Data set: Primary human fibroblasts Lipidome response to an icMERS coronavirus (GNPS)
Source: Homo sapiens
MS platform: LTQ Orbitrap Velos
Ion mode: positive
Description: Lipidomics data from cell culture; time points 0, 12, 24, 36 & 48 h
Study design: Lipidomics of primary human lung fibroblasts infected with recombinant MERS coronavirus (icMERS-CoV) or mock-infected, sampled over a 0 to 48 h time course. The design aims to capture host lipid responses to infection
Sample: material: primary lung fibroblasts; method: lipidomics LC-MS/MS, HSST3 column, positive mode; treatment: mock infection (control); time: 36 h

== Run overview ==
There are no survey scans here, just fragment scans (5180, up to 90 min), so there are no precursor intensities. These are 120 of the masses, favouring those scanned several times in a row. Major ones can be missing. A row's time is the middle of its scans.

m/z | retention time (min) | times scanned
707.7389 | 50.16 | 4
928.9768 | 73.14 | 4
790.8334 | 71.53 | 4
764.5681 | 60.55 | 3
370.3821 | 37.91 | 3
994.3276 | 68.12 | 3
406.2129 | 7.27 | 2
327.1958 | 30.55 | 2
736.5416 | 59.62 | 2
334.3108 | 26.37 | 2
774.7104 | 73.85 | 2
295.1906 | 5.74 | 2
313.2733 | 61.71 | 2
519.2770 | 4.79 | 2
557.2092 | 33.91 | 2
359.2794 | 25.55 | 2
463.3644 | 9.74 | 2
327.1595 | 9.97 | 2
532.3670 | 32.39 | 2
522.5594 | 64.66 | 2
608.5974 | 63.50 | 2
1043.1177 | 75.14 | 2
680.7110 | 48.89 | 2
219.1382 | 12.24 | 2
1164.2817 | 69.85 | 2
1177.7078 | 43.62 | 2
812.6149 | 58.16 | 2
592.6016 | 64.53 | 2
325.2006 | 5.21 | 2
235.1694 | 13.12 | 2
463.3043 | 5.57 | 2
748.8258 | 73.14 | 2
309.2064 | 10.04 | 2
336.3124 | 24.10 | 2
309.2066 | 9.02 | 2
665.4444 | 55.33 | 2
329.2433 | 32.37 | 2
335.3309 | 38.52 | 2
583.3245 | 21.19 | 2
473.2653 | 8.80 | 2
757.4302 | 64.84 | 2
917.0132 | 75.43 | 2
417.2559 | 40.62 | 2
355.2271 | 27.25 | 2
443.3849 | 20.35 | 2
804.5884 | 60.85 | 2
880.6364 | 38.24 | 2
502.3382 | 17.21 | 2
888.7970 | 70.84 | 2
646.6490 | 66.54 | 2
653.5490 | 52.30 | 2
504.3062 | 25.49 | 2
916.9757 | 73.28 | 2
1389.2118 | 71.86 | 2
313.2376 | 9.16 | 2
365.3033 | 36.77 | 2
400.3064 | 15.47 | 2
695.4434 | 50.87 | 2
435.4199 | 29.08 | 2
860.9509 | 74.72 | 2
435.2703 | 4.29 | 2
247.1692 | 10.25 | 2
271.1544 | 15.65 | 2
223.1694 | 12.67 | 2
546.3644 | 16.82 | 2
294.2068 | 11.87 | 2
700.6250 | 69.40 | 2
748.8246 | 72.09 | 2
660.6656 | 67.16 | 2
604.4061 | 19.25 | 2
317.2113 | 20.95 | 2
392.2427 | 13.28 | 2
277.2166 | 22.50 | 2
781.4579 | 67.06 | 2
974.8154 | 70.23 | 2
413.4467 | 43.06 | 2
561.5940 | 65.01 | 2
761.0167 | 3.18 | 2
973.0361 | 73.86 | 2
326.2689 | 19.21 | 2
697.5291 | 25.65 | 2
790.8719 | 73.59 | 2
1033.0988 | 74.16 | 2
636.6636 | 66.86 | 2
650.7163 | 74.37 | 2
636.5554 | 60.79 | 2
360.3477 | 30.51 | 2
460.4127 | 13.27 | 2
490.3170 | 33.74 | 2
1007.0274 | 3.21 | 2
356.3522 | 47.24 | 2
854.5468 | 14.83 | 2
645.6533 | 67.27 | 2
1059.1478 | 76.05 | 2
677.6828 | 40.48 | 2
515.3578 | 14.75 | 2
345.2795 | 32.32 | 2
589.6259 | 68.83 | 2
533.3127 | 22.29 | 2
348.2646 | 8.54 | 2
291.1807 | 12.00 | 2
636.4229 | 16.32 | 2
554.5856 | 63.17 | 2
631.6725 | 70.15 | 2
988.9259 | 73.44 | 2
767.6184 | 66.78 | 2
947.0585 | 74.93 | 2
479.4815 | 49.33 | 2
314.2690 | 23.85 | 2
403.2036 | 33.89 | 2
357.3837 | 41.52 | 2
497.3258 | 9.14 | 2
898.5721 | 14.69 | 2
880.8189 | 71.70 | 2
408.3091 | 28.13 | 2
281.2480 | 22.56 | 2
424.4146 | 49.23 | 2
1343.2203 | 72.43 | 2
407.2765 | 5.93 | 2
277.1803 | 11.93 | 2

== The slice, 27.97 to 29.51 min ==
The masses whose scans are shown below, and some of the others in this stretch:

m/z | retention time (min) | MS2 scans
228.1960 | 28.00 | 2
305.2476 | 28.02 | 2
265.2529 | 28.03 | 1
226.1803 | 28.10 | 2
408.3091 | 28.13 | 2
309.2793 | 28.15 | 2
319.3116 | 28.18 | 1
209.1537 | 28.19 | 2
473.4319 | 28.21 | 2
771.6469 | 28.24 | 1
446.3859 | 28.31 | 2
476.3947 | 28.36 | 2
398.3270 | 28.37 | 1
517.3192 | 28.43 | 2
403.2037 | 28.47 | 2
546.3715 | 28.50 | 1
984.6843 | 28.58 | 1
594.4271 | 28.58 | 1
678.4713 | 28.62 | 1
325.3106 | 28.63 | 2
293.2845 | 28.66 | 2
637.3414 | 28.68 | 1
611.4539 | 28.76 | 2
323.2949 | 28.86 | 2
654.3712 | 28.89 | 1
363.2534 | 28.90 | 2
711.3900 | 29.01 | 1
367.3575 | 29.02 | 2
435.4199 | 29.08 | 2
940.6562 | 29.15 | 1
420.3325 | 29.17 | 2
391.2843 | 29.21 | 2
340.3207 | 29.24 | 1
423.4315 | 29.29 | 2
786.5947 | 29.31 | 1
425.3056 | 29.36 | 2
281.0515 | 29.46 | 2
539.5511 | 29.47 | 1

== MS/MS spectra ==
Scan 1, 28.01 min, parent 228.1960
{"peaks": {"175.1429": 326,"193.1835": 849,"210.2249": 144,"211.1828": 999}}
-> Composition C13H26NO2+; not identified further. A better scan would help confirm this. Some main peaks are unassigned, so the spectrum may be mixed.

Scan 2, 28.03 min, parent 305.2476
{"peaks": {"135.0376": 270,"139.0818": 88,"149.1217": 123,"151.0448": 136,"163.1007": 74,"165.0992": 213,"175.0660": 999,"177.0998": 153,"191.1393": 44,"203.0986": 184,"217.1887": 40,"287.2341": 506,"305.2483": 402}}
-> Best ion formula, uncertain: C20H33O2+. Some main peaks are unassigned, so the spectrum may be mixed.

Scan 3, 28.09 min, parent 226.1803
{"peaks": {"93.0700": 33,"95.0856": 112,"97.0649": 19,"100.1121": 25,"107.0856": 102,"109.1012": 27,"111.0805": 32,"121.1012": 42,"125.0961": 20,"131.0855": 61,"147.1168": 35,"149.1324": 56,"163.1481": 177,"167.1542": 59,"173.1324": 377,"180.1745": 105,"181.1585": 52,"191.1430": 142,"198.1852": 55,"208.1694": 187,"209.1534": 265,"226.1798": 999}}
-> Composition C13H24NO2+; not identified further.
Assigned peaks: 226.1798 C13H24NO2+ precursor; 209.1534 C13H21O2+ loss of NH3; 208.1694 C13H22NO+ loss of H2O; 198.1852 C12H24NO+ loss of CO; 191.1430 C13H19O+ loss of H2O + NH3; 181.1585 C12H21O+ loss of CH3NO; 180.1745 C12H22N+ loss of CH2O2; 173.1324 C13H17+ loss of 2 H2O + NH3; 163.1481 C12H19+ loss of CH5NO2; 149.1324 C11H17+ loss of C2H7NO2; 147.1168 C11H15+; 131.0855 C10H11+; 125.0961 C8H13O+; 121.1012 C9H13+; 111.0805 C7H11O+; 109.1012 C8H13+; 107.0856 C8H11+; 100.1121 C6H14N+; 97.0649 C6H9O+; 95.0856 C7H11+; 93.0700 C7H9+

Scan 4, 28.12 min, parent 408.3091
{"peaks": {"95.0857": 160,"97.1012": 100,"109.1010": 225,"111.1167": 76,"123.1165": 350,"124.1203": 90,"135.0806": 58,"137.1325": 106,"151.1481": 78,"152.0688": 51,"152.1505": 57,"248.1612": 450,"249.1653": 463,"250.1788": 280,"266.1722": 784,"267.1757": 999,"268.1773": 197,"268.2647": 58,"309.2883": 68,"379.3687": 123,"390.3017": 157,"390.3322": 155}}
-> By mass alone: 151.1481 C11H19+, 137.1325 C10H17+, 123.1165 C9H15+, 111.1167 C8H15+, 109.1010 C8H13+, 97.1012 C7H13+, 95.0857 C7H11+.

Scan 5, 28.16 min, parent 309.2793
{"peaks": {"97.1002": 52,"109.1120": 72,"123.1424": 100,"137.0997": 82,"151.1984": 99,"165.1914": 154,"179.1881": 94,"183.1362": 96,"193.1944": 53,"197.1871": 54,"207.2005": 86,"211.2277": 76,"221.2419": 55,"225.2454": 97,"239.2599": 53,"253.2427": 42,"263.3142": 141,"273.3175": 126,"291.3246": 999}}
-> Best ion formula, uncertain: C20H37O2+. Some main peaks are unassigned, so the spectrum may be mixed.

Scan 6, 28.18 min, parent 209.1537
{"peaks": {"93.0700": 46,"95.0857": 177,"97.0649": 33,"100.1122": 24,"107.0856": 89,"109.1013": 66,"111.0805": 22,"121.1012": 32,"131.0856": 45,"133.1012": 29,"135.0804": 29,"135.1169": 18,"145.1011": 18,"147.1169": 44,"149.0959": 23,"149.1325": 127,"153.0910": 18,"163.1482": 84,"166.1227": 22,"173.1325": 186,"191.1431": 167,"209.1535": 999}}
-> Composition C13H21O2+; not identified further.
Assigned peaks: 209.1535 C13H21O2+ precursor; 191.1431 C13H19O+ loss of H2O; 173.1325 C13H17+ loss of 2 H2O; 163.1482 C12H19+ loss of CH2O2; 153.0910 C9H13O2+ loss of C4H8; 149.1325 C11H17+ loss of C2H4O2; 149.0959 C10H13O+ loss of C3H8O; 147.1169 C11H15+ loss of C2H6O2; 145.1011 C11H13+; 135.1169 C10H15+ loss of C3H6O2; 135.0804 C9H11O+ loss of C4H10O; 133.1012 C10H13+ loss of C3H8O2; 131.0856 C10H11+; 121.1012 C9H13+ loss of C4H8O2; 111.0805 C7H11O+ loss of C6H10O; 109.1013 C8H13+; 107.0856 C8H11+; 97.0649 C6H9O+; 95.0857 C7H11+; 93.0700 C7H9+

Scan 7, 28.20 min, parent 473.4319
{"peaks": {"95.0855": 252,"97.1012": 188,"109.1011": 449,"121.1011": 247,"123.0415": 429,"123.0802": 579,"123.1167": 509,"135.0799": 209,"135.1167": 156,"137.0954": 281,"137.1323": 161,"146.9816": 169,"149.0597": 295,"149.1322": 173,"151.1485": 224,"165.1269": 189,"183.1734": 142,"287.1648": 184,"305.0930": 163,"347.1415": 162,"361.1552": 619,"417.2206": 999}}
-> By mass alone: 151.1485 C11H19+, 149.1322 C11H17+, 137.1323 C10H17+, 135.1167 C10H15+, 123.1167 C9H15+, 121.1011 C9H13+, 109.1011 C8H13+, 97.1012 C7H13+, 95.0855 C7H11+.

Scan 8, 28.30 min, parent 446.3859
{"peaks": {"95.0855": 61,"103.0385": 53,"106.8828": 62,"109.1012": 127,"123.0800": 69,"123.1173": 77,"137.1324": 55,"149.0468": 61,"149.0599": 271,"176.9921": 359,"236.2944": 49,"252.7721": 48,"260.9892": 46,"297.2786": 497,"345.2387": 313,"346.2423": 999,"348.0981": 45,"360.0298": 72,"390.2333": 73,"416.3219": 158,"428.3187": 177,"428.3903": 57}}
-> By mass alone: 137.1324 C10H17+, 123.1173 C9H15+, 109.1012 C8H13+, 103.0385 C4H7O3+, 95.0855 C7H11+.

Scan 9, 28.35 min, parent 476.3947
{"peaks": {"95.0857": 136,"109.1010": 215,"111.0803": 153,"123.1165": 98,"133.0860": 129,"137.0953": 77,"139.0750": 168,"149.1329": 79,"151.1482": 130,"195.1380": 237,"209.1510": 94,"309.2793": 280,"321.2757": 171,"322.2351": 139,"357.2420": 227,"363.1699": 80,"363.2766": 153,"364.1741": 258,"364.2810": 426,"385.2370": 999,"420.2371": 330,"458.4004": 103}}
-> Ion C26H54NO6+, likely [M+NH4]+ of C26H50O6; structure open.

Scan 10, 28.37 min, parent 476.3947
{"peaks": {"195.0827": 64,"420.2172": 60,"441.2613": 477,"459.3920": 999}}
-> Best ion formula, uncertain: C26H54NO6+.

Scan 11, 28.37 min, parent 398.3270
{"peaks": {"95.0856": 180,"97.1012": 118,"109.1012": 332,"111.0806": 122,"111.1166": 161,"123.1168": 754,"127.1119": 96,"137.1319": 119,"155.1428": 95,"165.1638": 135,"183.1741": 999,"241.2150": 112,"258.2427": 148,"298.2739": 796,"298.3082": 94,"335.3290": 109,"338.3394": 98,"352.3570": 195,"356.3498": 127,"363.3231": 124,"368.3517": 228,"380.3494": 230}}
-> Best ion formula, uncertain: C23H44NO4+.
Assigned peaks: 298.3082 C19H40NO+; 298.2739 C18H36NO2+; 258.2427 C15H32NO2+; 241.2150 C15H29O2+; 183.1741 C12H23O+; 165.1638 C12H21+; 155.1428 C10H19O+; 137.1319 C10H17+; 127.1119 C8H15O+; 123.1168 C9H15+; 111.1166 C8H15+; 111.0806 C7H11O+; 109.1012 C8H13+; 97.1012 C7H13+; 95.0856 C7H11+

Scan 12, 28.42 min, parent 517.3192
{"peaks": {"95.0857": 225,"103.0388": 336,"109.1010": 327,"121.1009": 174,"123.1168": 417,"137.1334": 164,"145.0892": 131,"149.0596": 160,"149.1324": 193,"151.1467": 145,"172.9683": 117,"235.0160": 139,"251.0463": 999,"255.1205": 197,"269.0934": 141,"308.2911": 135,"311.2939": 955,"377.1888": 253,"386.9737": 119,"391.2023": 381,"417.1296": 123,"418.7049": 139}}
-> By mass alone: 149.1324 C11H17+, 137.1334 C10H17+, 123.1168 C9H15+, 121.1009 C9H13+, 109.1010 C8H13+, 103.0388 C4H7O3+, 95.0857 C7H11+.

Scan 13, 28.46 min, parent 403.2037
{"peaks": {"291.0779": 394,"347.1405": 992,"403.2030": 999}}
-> Best ion formula, uncertain: C23H32O4P+.
Assigned peaks: 403.2030 C23H32O4P+ precursor; 347.1405 C19H24O4P+ loss of C4H8; 291.0779 C15H16O4P+
Chance of each structure for C23H31O4P [M+H]+: 16% Cc1cc2c(c(C(C)(C)C)c1)OP(=O)(O)Oc1c(cc(C)cc1C(C)(C)C)C2; 84% something else

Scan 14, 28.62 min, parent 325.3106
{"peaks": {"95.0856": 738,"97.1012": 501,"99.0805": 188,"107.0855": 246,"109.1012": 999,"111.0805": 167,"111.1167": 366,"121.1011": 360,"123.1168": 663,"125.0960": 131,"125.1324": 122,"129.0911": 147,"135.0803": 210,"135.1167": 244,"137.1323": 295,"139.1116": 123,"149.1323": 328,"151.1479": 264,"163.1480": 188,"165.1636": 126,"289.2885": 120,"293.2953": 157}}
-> Ion C21H41O2+, likely [M+H]+ of C21H40O2; structure open.
Assigned peaks: 289.2885 C21H37+ loss of 2 H2O; 165.1636 C12H21+; 163.1480 C12H19+; 151.1479 C11H19+; 149.1323 C11H17+; 139.1116 C9H15O+; 137.1323 C10H17+; 135.1167 C10H15+; 129.0911 C7H13O2+; 125.1324 C9H17+; 125.0960 C8H13O+; 123.1168 C9H15+; 121.1011 C9H13+; 111.1167 C8H15+; 111.0805 C7H11O+; 109.1012 C8H13+; 107.0855 C8H11+; 99.0805 C6H11O+; 97.1012 C7H13+; 95.0856 C7H11+

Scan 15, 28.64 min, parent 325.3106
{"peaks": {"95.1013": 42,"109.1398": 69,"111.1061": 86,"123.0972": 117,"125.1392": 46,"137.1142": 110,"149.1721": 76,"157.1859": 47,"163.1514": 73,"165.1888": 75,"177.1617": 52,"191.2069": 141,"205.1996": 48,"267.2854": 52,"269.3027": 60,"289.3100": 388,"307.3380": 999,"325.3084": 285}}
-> Composition C21H41O2+; not identified further. A better scan would help confirm this. Some main peaks are unassigned, so the spectrum may be mixed.

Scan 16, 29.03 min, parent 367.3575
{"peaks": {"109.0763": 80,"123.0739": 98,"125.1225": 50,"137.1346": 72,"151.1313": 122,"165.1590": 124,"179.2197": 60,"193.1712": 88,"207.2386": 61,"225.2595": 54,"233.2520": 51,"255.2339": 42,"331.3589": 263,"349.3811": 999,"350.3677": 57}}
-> Best ion formula, uncertain: C24H47O2+. Some main peaks are unassigned, so the spectrum may be mixed.

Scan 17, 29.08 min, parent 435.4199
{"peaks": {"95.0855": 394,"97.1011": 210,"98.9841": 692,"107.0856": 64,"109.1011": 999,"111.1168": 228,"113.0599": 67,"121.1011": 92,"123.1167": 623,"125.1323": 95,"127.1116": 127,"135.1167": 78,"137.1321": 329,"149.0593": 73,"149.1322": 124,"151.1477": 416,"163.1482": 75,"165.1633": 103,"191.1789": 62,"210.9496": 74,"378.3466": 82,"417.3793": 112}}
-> Best ion formula, uncertain: C29H55O2+. A better scan would help confirm this.
Assigned peaks: 191.1789 C14H23+; 165.1633 C12H21+; 163.1482 C12H19+; 151.1477 C11H19+; 149.1322 C11H17+; 137.1321 C10H17+; 135.1167 C10H15+; 127.1116 C8H15O+; 125.1323 C9H17+; 123.1167 C9H15+; 121.1011 C9H13+; 113.0599 C6H9O2+; 111.1168 C8H15+; 109.1011 C8H13+; 107.0856 C8H11+; 97.1011 C7H13+; 95.0855 C7H11+

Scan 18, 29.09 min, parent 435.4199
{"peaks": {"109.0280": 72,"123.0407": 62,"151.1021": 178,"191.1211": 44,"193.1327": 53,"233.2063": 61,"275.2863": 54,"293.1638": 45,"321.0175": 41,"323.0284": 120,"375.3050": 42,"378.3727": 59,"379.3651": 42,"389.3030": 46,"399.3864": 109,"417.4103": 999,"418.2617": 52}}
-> Best ion formula, uncertain: C29H55O2+.
Assigned peaks: 417.4103 C29H53O+ loss of H2O

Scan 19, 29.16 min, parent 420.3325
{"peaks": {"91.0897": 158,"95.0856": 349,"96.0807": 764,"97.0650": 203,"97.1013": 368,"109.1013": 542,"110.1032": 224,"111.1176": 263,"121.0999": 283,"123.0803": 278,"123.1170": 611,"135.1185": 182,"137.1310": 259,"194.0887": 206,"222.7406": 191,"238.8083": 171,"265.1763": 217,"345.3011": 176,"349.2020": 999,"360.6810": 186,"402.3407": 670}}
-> Neutral losses: C2H5NO2 to 345.3011. By mass alone: 123.1170 C9H15+, 111.1176 C8H15+, 109.1013 C8H13+, 97.1013 C7H13+, 96.0807 C6H10N+, 95.0856 C7H11+.

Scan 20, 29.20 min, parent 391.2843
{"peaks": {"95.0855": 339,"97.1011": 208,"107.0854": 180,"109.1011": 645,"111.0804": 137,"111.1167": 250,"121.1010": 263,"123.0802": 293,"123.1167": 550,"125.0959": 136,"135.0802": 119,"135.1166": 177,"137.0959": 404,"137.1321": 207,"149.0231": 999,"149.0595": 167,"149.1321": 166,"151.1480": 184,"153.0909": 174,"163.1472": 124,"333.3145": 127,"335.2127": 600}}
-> Best ion formula, uncertain: C24H39O4+.
Assigned peaks: 163.1472 C12H19+; 153.0909 C9H13O2+; 151.1480 C11H19+; 149.1321 C11H17+; 149.0595 C9H9O2+; 149.0231 C8H5O3+; 137.1321 C10H17+; 137.0959 C9H13O+; 135.1166 C10H15+; 135.0802 C9H11O+; 125.0959 C8H13O+; 123.1167 C9H15+; 123.0802 C8H11O+; 121.1010 C9H13+; 111.1167 C8H15+; 111.0804 C7H11O+; 109.1011 C8H13+; 107.0854 C8H11+; 97.1011 C7H13+; 95.0855 C7H11+

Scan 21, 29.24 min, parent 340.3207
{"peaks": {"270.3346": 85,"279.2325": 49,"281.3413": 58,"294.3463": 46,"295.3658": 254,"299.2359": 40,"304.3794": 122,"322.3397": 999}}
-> Best ion formula, uncertain: C21H42NO2+.

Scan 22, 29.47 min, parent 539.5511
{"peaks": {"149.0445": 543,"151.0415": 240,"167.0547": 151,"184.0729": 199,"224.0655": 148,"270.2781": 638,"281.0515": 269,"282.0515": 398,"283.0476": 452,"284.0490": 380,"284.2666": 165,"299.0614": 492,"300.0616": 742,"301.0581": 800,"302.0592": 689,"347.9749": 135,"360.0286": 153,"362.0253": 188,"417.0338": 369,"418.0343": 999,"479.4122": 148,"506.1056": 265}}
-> The ion at 270.2781 would be the monomer if this is a proton-bound dimer.

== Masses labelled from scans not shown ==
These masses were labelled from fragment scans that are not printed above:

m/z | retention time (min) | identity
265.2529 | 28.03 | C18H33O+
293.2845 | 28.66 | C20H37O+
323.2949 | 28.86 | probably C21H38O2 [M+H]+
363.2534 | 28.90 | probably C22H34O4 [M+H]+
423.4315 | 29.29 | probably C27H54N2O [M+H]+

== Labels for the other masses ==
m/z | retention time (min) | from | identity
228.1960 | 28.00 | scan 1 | probably C13H26NO2+ (the spectrum may be mixed)
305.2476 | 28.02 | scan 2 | tentatively C20H33O2+ (the spectrum may be mixed)
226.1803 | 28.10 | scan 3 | C13H24NO2+
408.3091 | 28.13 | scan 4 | unknown
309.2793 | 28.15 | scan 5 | tentatively C20H37O2+ (the spectrum may be mixed)
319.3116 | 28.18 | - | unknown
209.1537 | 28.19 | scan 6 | C13H21O2+
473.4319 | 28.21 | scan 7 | unknown
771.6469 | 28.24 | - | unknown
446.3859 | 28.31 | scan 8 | unknown
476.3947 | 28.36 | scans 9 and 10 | probably C26H50O6 [M+NH4]+
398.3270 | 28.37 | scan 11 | tentatively C23H44NO4+
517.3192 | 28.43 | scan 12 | unknown
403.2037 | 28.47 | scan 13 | tentatively C23H32O4P+
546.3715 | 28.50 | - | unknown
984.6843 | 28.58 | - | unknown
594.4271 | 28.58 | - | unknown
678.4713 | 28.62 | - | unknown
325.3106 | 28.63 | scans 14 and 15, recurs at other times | probably C21H40O2 [M+H]+ (perhaps background, or a peak's tail)
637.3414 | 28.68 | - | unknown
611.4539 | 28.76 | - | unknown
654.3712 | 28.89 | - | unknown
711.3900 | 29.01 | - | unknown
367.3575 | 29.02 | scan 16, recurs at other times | tentatively C24H47O2+ (the spectrum may be mixed) (perhaps background, or a peak's tail)
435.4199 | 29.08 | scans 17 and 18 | tentatively C29H55O2+
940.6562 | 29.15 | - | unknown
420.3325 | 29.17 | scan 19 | unknown
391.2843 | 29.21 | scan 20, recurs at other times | tentatively C24H39O4+ (perhaps background, or a peak's tail)
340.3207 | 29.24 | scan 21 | tentatively C21H42NO2+
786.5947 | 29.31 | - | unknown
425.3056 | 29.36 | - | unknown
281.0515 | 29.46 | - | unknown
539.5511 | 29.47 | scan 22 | unknown